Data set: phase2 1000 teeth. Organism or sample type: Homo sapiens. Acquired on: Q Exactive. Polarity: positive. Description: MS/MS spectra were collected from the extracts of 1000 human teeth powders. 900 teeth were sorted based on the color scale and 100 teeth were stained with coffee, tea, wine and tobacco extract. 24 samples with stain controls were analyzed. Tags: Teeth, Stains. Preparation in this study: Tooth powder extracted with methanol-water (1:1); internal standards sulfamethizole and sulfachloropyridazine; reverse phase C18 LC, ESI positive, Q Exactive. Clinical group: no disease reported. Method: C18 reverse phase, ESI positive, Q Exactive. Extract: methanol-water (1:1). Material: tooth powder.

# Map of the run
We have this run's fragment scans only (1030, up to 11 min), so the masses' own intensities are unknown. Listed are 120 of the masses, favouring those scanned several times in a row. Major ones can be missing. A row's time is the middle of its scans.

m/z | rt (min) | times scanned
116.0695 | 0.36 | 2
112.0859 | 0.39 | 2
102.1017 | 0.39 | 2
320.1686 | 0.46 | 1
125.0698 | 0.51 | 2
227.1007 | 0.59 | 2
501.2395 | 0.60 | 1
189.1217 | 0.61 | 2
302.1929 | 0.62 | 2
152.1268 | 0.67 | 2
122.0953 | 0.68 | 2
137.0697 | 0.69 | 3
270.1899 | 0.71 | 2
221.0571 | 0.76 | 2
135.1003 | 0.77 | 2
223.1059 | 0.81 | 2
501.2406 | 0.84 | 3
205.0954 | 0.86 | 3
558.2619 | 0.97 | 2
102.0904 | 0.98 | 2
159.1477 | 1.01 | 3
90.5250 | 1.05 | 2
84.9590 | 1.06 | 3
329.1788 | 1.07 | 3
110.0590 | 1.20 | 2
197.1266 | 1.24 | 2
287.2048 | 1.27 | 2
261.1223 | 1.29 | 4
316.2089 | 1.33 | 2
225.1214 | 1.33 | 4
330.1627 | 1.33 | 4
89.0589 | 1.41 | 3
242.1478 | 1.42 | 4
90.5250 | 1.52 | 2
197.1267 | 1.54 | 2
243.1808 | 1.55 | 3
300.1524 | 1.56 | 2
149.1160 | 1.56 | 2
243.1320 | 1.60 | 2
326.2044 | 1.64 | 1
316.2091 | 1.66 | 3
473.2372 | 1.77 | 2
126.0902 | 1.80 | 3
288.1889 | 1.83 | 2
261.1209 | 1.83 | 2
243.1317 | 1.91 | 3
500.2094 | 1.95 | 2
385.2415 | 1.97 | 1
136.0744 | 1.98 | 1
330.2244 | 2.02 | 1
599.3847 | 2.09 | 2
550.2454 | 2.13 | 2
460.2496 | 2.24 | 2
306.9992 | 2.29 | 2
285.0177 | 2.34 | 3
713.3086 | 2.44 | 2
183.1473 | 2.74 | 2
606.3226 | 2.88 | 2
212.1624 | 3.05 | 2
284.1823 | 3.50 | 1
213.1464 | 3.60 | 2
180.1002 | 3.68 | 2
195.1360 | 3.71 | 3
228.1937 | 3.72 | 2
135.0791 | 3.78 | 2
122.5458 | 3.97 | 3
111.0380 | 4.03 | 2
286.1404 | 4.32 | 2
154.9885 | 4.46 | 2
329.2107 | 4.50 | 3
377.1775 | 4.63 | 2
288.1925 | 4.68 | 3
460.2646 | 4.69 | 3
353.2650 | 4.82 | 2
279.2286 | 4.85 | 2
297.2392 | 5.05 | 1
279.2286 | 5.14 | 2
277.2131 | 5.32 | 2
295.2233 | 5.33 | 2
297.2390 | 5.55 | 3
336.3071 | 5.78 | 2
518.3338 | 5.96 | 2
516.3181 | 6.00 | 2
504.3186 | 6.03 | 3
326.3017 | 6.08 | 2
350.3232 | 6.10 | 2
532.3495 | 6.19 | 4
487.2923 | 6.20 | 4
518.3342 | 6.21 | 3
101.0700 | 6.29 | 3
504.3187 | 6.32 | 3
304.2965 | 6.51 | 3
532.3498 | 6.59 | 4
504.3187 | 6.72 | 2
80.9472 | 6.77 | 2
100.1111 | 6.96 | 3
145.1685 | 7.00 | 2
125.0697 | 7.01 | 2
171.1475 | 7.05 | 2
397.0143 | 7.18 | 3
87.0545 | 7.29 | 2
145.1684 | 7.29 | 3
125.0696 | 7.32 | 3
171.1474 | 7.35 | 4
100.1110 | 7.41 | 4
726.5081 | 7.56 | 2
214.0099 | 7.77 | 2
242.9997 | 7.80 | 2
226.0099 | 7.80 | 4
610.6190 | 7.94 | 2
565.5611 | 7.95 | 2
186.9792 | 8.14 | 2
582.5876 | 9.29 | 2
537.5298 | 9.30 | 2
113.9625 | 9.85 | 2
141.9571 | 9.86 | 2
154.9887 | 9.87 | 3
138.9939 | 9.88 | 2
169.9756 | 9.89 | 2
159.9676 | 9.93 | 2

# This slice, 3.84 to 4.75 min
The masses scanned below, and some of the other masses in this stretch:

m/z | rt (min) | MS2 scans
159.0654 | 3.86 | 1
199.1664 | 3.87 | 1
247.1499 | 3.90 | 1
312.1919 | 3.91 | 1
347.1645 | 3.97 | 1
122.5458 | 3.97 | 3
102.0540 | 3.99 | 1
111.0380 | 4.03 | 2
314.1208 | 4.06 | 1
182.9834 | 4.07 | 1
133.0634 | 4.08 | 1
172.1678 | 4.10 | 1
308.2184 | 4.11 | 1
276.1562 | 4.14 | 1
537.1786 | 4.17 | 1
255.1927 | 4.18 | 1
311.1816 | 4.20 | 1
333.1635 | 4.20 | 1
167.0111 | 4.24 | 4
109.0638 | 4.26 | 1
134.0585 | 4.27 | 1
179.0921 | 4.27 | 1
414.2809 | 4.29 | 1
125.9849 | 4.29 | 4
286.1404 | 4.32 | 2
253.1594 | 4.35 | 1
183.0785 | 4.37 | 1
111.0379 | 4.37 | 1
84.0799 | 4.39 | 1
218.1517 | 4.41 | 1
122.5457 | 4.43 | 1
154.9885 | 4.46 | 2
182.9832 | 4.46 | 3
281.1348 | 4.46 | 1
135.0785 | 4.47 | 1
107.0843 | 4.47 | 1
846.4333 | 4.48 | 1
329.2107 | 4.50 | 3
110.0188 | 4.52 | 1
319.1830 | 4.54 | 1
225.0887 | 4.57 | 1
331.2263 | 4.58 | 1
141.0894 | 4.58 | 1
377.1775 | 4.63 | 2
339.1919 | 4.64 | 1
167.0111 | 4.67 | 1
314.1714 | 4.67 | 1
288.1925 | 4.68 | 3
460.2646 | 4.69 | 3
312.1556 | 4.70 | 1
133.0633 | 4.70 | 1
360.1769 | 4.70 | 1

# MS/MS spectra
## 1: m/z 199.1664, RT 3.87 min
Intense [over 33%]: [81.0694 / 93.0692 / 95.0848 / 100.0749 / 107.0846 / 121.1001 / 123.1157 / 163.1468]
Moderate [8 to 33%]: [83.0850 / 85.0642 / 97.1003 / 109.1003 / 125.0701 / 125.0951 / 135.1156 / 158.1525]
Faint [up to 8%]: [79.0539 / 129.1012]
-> C12H23O2+; most likely C12H22O2 as [M+H]+. No structure assigned.
Fragment ions: 79.0539: C6H7+; 81.0694: C6H9+ (loss of C6H14O2); 83.0850: C6H11+ (loss of C6H12O2); 85.0642: C5H9O+ (loss of C7H14O); 93.0692: C7H9+; 95.0848: C7H11+ (loss of C5H12O2); 97.1003: C7H13+ (loss of C5H10O2); 107.0846: C8H11+; 109.1003: C8H13+ (loss of C4H10O2); 121.1001: C9H13+; 123.1157: C9H15+ (loss of C3H8O2); 125.0951: C8H13O+ (loss of C4H10O); 135.1156: C10H15+; 163.1468: C12H19+ (loss of 2 H2O)

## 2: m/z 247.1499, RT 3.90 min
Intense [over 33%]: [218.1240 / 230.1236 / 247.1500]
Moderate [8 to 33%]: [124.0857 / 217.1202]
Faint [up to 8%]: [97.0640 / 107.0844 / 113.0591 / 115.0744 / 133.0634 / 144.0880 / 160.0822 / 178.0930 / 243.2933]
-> Ion formula C15H20NO2+; adduct and structure open. What was isolated is the M+1 isotope of that ion.

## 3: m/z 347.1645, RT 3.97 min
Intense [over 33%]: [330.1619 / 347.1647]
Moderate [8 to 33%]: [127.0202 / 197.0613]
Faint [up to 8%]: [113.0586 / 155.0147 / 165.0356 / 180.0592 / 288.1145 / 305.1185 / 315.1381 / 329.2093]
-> Ranked ion formulas (unconfirmed): C20H27O3S+ 0.41. Mass differences fit CH4O to 315.1381.

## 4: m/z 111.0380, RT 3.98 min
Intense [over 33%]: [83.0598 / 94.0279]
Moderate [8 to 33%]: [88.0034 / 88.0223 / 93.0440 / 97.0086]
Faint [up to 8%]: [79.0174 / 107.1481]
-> No annotation.

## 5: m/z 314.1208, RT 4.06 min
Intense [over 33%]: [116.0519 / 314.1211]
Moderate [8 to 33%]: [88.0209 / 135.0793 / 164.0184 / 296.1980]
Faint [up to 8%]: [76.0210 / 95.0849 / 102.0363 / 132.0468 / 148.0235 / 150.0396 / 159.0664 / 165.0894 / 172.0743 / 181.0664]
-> Ion formula probably C14H20NO7+. The call may need more than this one scan.

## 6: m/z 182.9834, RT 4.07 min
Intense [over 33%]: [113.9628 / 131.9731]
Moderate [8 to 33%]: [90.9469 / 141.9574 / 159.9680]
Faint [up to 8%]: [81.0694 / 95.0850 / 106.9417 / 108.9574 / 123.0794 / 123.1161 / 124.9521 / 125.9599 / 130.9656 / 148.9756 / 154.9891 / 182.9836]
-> Likely inorganic or metal-containing ion.

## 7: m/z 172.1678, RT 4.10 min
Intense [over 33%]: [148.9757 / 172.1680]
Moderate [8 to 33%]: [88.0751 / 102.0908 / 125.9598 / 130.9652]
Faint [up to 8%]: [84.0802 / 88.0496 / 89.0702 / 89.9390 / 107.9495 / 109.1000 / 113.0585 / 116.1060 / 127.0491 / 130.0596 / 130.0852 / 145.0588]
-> C10H22NO+; most likely C10H21NO as [M+H]+. No structure assigned.

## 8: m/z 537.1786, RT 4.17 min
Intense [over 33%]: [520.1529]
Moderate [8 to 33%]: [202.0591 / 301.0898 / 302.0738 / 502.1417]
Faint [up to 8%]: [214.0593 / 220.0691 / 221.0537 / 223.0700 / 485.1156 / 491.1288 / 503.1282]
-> Ranked ion formulas (unconfirmed): C26H30N2NaO9+ 0.39; C23H29N4O11+ 0.34; C24H33N4O6S2+ 0.24. Mass differences fit NH3 to 520.1529, H2O + NH3 to 502.1417.

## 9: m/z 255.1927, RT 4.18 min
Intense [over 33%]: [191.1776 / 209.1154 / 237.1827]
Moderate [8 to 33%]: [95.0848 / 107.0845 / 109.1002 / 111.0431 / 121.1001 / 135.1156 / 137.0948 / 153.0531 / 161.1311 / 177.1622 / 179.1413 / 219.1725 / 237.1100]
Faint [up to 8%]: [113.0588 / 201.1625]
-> Ion formula C15H27O3+; adduct and structure open.
Fragment ions: 95.0848: C7H11+ (loss of C8H16O3); 107.0845: C8H11+ (loss of C7H16O3); 109.1002: C8H13+ (loss of C7H14O3); 111.0431: C6H7O2+ (loss of C9H20O); 113.0588: C6H9O2+ (loss of C9H18O); 121.1001: C9H13+ (loss of C6H14O3); 135.1156: C10H15+ (loss of C5H12O3); 137.0948: C9H13O+ (loss of C6H14O2); 161.1311: C12H17+; 177.1622: C13H21+ (loss of C2H6O3); 179.1413: C12H19O+ (loss of C3H8O2); 191.1776: C14H23+ (loss of CH2O2 + H2O); 201.1625: C15H21+ (loss of 3 H2O); 219.1725: C15H23O+ (loss of 2 H2O); 237.1827: C15H25O2+ (loss of H2O)

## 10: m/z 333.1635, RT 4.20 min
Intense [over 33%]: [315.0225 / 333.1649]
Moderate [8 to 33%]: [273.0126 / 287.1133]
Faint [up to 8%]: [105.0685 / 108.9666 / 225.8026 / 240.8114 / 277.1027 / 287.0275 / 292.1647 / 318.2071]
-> Ion formula probably C17H26NaO5+. This scan alone may not settle the call.

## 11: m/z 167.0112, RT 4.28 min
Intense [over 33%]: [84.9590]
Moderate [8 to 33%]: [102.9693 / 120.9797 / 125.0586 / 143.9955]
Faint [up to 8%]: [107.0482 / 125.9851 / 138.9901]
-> Likely inorganic or metal-containing ion.

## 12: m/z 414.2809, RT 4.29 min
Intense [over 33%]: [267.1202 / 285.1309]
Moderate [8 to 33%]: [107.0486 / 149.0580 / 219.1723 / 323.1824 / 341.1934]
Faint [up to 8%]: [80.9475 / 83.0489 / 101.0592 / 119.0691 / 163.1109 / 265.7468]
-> Ion formula C22H40NO6+; adduct and structure open. Much of the strong signal is not assigned to this ion.

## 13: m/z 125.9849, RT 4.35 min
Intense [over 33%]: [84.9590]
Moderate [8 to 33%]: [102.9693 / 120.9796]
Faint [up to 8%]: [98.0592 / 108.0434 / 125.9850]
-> Reads as calcium adduct ion (CaC3H4NO2+).

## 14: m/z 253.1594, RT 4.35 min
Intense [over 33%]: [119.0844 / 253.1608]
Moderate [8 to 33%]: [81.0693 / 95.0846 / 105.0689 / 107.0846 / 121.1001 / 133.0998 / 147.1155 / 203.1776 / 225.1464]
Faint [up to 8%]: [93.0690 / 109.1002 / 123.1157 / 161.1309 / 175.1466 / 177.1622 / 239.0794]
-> Fragments with one fitting formula: 161.1309 C12H17+, 147.1155 C11H15+, 133.0998 C10H13+, 123.1157 C9H15+, 121.1001 C9H13+, 119.0844 C9H11+, 109.1002 C8H13+, 107.0846 C8H11+, 105.0689 C8H9+, 95.0846 C7H11+, 93.0690 C7H9+, 81.0693 C6H9+.

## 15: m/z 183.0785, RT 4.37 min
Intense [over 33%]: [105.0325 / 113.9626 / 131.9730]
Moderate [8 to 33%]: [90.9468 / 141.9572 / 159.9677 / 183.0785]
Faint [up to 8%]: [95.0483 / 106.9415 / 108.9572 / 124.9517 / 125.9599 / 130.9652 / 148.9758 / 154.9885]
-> [M+H]+ of C13H10O, probably Benzophenone, O=C(c1ccccc1)c1ccccc1. Much of the strong signal is not assigned to this ion.

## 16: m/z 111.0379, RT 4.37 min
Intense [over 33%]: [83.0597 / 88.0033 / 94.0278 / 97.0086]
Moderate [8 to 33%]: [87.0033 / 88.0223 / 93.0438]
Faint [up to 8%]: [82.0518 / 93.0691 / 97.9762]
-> Not annotated.

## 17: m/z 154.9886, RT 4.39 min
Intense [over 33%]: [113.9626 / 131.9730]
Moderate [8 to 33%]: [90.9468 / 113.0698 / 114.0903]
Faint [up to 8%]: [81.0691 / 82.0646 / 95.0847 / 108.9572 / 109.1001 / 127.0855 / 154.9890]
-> Likely inorganic or metal-containing ion.

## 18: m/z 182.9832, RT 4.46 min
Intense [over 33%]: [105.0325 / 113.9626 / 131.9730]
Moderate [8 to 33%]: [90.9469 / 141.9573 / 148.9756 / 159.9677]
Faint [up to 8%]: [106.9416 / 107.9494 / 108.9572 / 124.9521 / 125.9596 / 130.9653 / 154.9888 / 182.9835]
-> Likely inorganic or metal-containing ion.

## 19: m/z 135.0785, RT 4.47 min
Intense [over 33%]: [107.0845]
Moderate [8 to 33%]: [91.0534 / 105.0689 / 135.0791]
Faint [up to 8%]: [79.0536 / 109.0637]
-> C9H11O+; most likely C9H10O as [M+H]+. No structure assigned. Likely class: Benzene and substituted derivatives.
Fragment ions: 91.0534: C7H7+ (loss of C2H4O); 105.0689: C8H9+ (loss of CH2O); 107.0845: C8H11+ (loss of CO); 109.0637: C7H9O+ (loss of C2H2); 135.0791: precursor
Ranked candidates for C9H10O [M+H]+: 3,4-Dimethylbenzaldehyde, Cc1ccc(C=O)cc1C: 0.15; 2,4-Dimethylbenzaldehyde, Cc1ccc(C=O)c(C)c1: 0.07; 3,5-Dimethylbenzaldehyde, Cc1cc(C)cc(C=O)c1: 0.04; none of these: 0.74

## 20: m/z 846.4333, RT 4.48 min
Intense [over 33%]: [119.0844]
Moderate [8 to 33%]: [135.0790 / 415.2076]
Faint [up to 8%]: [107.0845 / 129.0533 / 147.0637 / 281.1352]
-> Ion formula probably C48H64NO12+. Another ion of the same compound would help confirm this.
Fragment ions: 107.0845: C8H11+; 119.0844: C9H11+; 135.0790: C9H11O+; 281.1352: C15H21O5+; 415.2076: C24H31O6+

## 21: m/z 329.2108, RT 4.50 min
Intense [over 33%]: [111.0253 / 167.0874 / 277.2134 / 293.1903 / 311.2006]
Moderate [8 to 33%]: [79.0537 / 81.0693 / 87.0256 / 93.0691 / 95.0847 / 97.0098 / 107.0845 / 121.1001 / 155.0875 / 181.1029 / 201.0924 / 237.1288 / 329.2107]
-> Ion formula probably C18H33O3S+.
Fragment ions: 79.0537: C6H7+; 81.0693: C6H9+; 87.0256: C4H7S+; 93.0691: C7H9+; 95.0847: C7H11+; 97.0098: C5H5S+; 107.0845: C8H11+; 111.0253: C6H7S+; 121.1001: C9H13+; 155.0875: C9H15S+ (loss of C9H18O3); 167.0874: C10H15S+ (loss of C8H18O3); 181.1029: C11H17S+ (loss of C7H16O3); 201.0924: C10H17O2S+ (loss of C8H16O); 277.2134: C18H29O2+; 293.1903: C18H29OS+ (loss of 2 H2O); 311.2006: C18H31O2S+ (loss of H2O); 329.2107: precursor

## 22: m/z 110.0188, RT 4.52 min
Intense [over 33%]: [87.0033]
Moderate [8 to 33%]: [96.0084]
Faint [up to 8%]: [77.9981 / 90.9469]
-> Likely inorganic or metal-containing ion. This scan alone may not settle the call.

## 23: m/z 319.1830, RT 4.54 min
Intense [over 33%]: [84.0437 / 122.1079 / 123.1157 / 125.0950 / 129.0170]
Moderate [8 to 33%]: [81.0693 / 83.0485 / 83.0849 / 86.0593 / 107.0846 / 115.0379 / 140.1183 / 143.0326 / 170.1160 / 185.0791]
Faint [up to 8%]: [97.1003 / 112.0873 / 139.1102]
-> C14H27N2O6+; most likely C14H23NO6 as [M+NH4]+. No structure assigned. Another ion of the same compound would help confirm this.
Fragment ions: 81.0693: C6H9+; 83.0485: C5H7O+; 83.0849: C6H11+; 84.0437: C4H6NO+; 86.0593: C4H8NO+; 97.1003: C7H13+; 107.0846: C8H11+; 115.0379: C5H7O3+; 123.1157: C9H15+ (loss of C5H12N2O6); 125.0950: C8H13O+ (loss of C6H14N2O5); 129.0170: C5H5O4+ (loss of C9H22N2O2); 139.1102: C9H15O+ (loss of C5H12N2O5); 143.0326: C6H7O4+ (loss of C8H20N2O2); 170.1160: C9H16NO2+ (loss of C5H11NO4); 185.0791: C9H13O4+ (loss of C5H14N2O2)

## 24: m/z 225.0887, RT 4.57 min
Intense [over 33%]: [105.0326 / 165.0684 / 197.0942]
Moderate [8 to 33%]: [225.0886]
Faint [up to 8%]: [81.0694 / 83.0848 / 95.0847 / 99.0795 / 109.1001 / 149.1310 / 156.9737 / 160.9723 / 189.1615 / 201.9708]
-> [M+H-H2O]+ of C15H14O3; best candidate, uncertain: methyl 2-hydroxy-2,2-diphenylacetate, COC(=O)C(O)(c1ccccc1)c1ccccc1.
Fragment ions: 105.0326: C7H5O+ (loss of C8H8O); 165.0684: C13H9+ (loss of C2H4O2); 197.0942: C14H13O+ (loss of CO); 225.0886: precursor
Ranked candidates for C15H14O3 [M+H-H2O]+: methyl 2-hydroxy-2,2-diphenylacetate, COC(=O)C(O)(c1ccccc1)c1ccccc1: 0.67; none of these: 0.33

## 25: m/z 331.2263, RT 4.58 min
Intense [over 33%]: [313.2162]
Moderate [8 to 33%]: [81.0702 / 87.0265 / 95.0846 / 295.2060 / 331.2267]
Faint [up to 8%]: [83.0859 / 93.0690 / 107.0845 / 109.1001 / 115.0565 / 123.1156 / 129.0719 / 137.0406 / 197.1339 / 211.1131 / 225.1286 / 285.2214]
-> C18H35O3S+; most likely C18H34O3S as [M+H]+. No structure assigned.
Fragment ions: 95.0846: C7H11+; 109.1001: C8H13+; 295.2060: C18H31OS+ (loss of 2 H2O); 313.2162: C18H33O2S+ (loss of H2O); 331.2267: precursor
Ranked candidates for C18H34O3S [M+H]+: O=C(O)CCCCCCCC1CCC(CCCCCCO)S1 (in silico): 0.07; 8-[3-[(2R)-2-hydroxyoctyl]thiiran-2-yl]octanoic acid, CCCCCCC(O)CC1SC1CCCCCCCC(=O)O: 0.04; none of these: 0.89

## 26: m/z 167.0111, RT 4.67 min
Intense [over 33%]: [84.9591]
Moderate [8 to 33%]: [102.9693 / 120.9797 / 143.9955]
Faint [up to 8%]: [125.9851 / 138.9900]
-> Likely inorganic or metal-containing ion.

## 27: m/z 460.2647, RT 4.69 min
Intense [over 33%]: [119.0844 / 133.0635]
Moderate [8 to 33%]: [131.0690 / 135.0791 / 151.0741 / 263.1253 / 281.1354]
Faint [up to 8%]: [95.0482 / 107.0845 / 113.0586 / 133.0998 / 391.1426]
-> Ion formula probably C26H38NO6+.
Fragment ions: 95.0482: C6H7O+; 107.0845: C8H11+; 113.0586: C6H9O2+; 119.0844: C9H11+; 131.0690: C6H11O3+; 133.0635: C9H9O+; 133.0998: C10H13+; 135.0791: C9H11O+; 151.0741: C9H11O2+; 263.1253: C15H19O4+ (loss of C11H19NO2); 281.1354: C15H21O5+ (loss of C11H17NO)

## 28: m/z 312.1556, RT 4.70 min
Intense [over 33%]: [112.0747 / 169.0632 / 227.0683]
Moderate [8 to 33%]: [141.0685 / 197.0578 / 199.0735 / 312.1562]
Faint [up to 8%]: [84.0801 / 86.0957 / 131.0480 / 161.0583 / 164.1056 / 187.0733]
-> [M+H]+ of C19H21NO3, probably Piperettine, O=C(C=CC=CC=Cc1ccc2c(c1)OCO2)N1CCCCC1. Likely class: Benzodioxoles.
Fragment ions: 84.0801: C5H10N+ tetrahydropyridinium (piperidine type); 86.0957: C5H12N+ (*N1CCCCC1); 112.0747: C6H10NO+ (*C(=O)N1CCCCC1); 131.0480: C9H7O+ (loss of C10H15NO2); 141.0685: C11H9+ (loss of C8H13NO3); 161.0583: C10H9O2+ (loss of C9H13NO); 164.1056: C10H14NO+ (*C=CC=CC(=O)N1CCCCC1); 169.0632: C12H9O+ (loss of C7H13NO2); 197.0578: C13H9O2+ (loss of C6H13NO); 199.0735: C13H11O2+ (*C=CC=CC=Cc1ccc2c(c1)OCO2); 227.0683: C14H11O3+ (*C(=O)C=CC=CC=Cc1ccc2c(c1)OCO2); 312.1562: precursor
Ranked candidates for C19H21NO3 [M+H]+: Piperettine, O=C(C=CC=CC=Cc1ccc2c(c1)OCO2)N1CCCCC1: 0.71; none of these: 0.29

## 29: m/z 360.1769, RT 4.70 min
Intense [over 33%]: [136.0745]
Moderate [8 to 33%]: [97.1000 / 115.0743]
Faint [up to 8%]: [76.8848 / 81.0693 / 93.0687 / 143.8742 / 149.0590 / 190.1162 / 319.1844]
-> Ion formula probably C20H26NO5+.
Fragment ions: 81.0693: C6H9+; 93.0687: C7H9+; 97.1000: C7H13+; 115.0743: C6H11O2+; 136.0745: C8H10NO+; 149.0590: C9H9O2+

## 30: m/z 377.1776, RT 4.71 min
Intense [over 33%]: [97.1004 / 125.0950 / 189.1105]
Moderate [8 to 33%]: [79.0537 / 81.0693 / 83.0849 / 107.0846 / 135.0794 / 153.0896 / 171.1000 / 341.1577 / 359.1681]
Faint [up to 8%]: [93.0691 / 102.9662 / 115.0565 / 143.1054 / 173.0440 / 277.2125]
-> Ranked ion formulas (unconfirmed): C17H29O9+ 0.84; C18H25N4O5+ 0.08. If C17H29O9+: peaks explained: 359.1681 C17H27O8+, 341.1577 C17H25O7+, 189.1105 C9H17O4+, 171.1000 C9H15O3+, 153.0896 C9H13O2+, 143.1054 C8H15O2+, 135.0794 C9H11O+, 125.0950 C8H13O+, 107.0846 C8H11+, 97.1004 C7H13+, 93.0691 C7H9+, 83.0849 C6H11+, 81.0693 C6H9+, 79.0537 C6H7+. Mass differences fit H2O to 359.1681.

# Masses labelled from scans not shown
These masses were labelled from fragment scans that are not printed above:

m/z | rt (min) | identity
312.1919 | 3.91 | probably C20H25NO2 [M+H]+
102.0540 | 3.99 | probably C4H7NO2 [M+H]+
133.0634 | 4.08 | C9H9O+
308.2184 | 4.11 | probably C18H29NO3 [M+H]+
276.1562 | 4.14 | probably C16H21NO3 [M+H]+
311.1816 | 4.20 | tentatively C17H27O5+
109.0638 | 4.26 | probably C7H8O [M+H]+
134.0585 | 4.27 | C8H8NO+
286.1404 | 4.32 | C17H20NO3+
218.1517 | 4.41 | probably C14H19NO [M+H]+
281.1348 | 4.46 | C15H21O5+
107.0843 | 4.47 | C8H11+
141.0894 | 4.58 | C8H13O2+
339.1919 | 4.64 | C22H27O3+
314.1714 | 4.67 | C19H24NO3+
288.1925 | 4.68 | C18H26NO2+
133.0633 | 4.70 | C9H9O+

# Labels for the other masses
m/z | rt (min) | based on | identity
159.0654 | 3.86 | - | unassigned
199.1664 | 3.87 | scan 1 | probably C12H22O2 [M+H]+
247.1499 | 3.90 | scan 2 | perhaps an isotope peak of C15H20NO2+
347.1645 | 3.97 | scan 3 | unassigned
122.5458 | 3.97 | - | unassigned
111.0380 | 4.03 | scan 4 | unassigned
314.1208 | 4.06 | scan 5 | tentatively C14H20NO7+
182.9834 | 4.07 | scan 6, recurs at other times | probably an inorganic or metal-containing ion (perhaps background, or a peak's tail)
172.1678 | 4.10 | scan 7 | probably C10H21NO [M+H]+
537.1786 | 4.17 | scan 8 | unassigned
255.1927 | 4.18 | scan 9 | C15H27O3+
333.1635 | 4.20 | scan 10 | tentatively C17H26NaO5+
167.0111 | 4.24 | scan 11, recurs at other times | probably an inorganic or metal-containing ion (perhaps background, or a peak's tail)
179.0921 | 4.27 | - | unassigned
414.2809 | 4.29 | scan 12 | probably C22H40NO6+ (the spectrum may be mixed)
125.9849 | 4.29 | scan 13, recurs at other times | probably a calcium adduct ion (perhaps background, or a peak's tail)
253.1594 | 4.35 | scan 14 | unassigned
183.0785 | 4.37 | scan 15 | likely Benzophenone, C13H10O [M+H]+ (the spectrum may be mixed), usually a lab contaminant
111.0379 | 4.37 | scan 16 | unassigned
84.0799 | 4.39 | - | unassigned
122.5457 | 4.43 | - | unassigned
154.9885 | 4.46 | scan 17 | probably an inorganic or metal-containing ion
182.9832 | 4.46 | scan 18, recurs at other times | probably an inorganic or metal-containing ion (perhaps background, or a peak's tail)
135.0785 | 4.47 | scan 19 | probably C9H10O [M+H]+
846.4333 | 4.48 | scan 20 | tentatively C48H64NO12+
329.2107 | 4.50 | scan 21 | tentatively C18H33O3S+
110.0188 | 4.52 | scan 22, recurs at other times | probably an inorganic or metal-containing ion (perhaps background, or a peak's tail)
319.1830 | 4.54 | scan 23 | probably C14H23NO6 [M+NH4]+
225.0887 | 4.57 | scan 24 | tentatively methyl 2-hydroxy-2,2-diphenylacetate, C15H14O3 [M+H-H2O]+
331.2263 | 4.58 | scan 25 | probably C18H34O3S [M+H]+
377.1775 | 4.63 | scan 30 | unassigned
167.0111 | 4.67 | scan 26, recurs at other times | probably an inorganic or metal-containing ion (perhaps background, or a peak's tail)
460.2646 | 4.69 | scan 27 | tentatively C26H38NO6+
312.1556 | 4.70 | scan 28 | likely Piperettine, C19H21NO3 [M+H]+
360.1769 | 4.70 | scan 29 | tentatively C20H26NO5+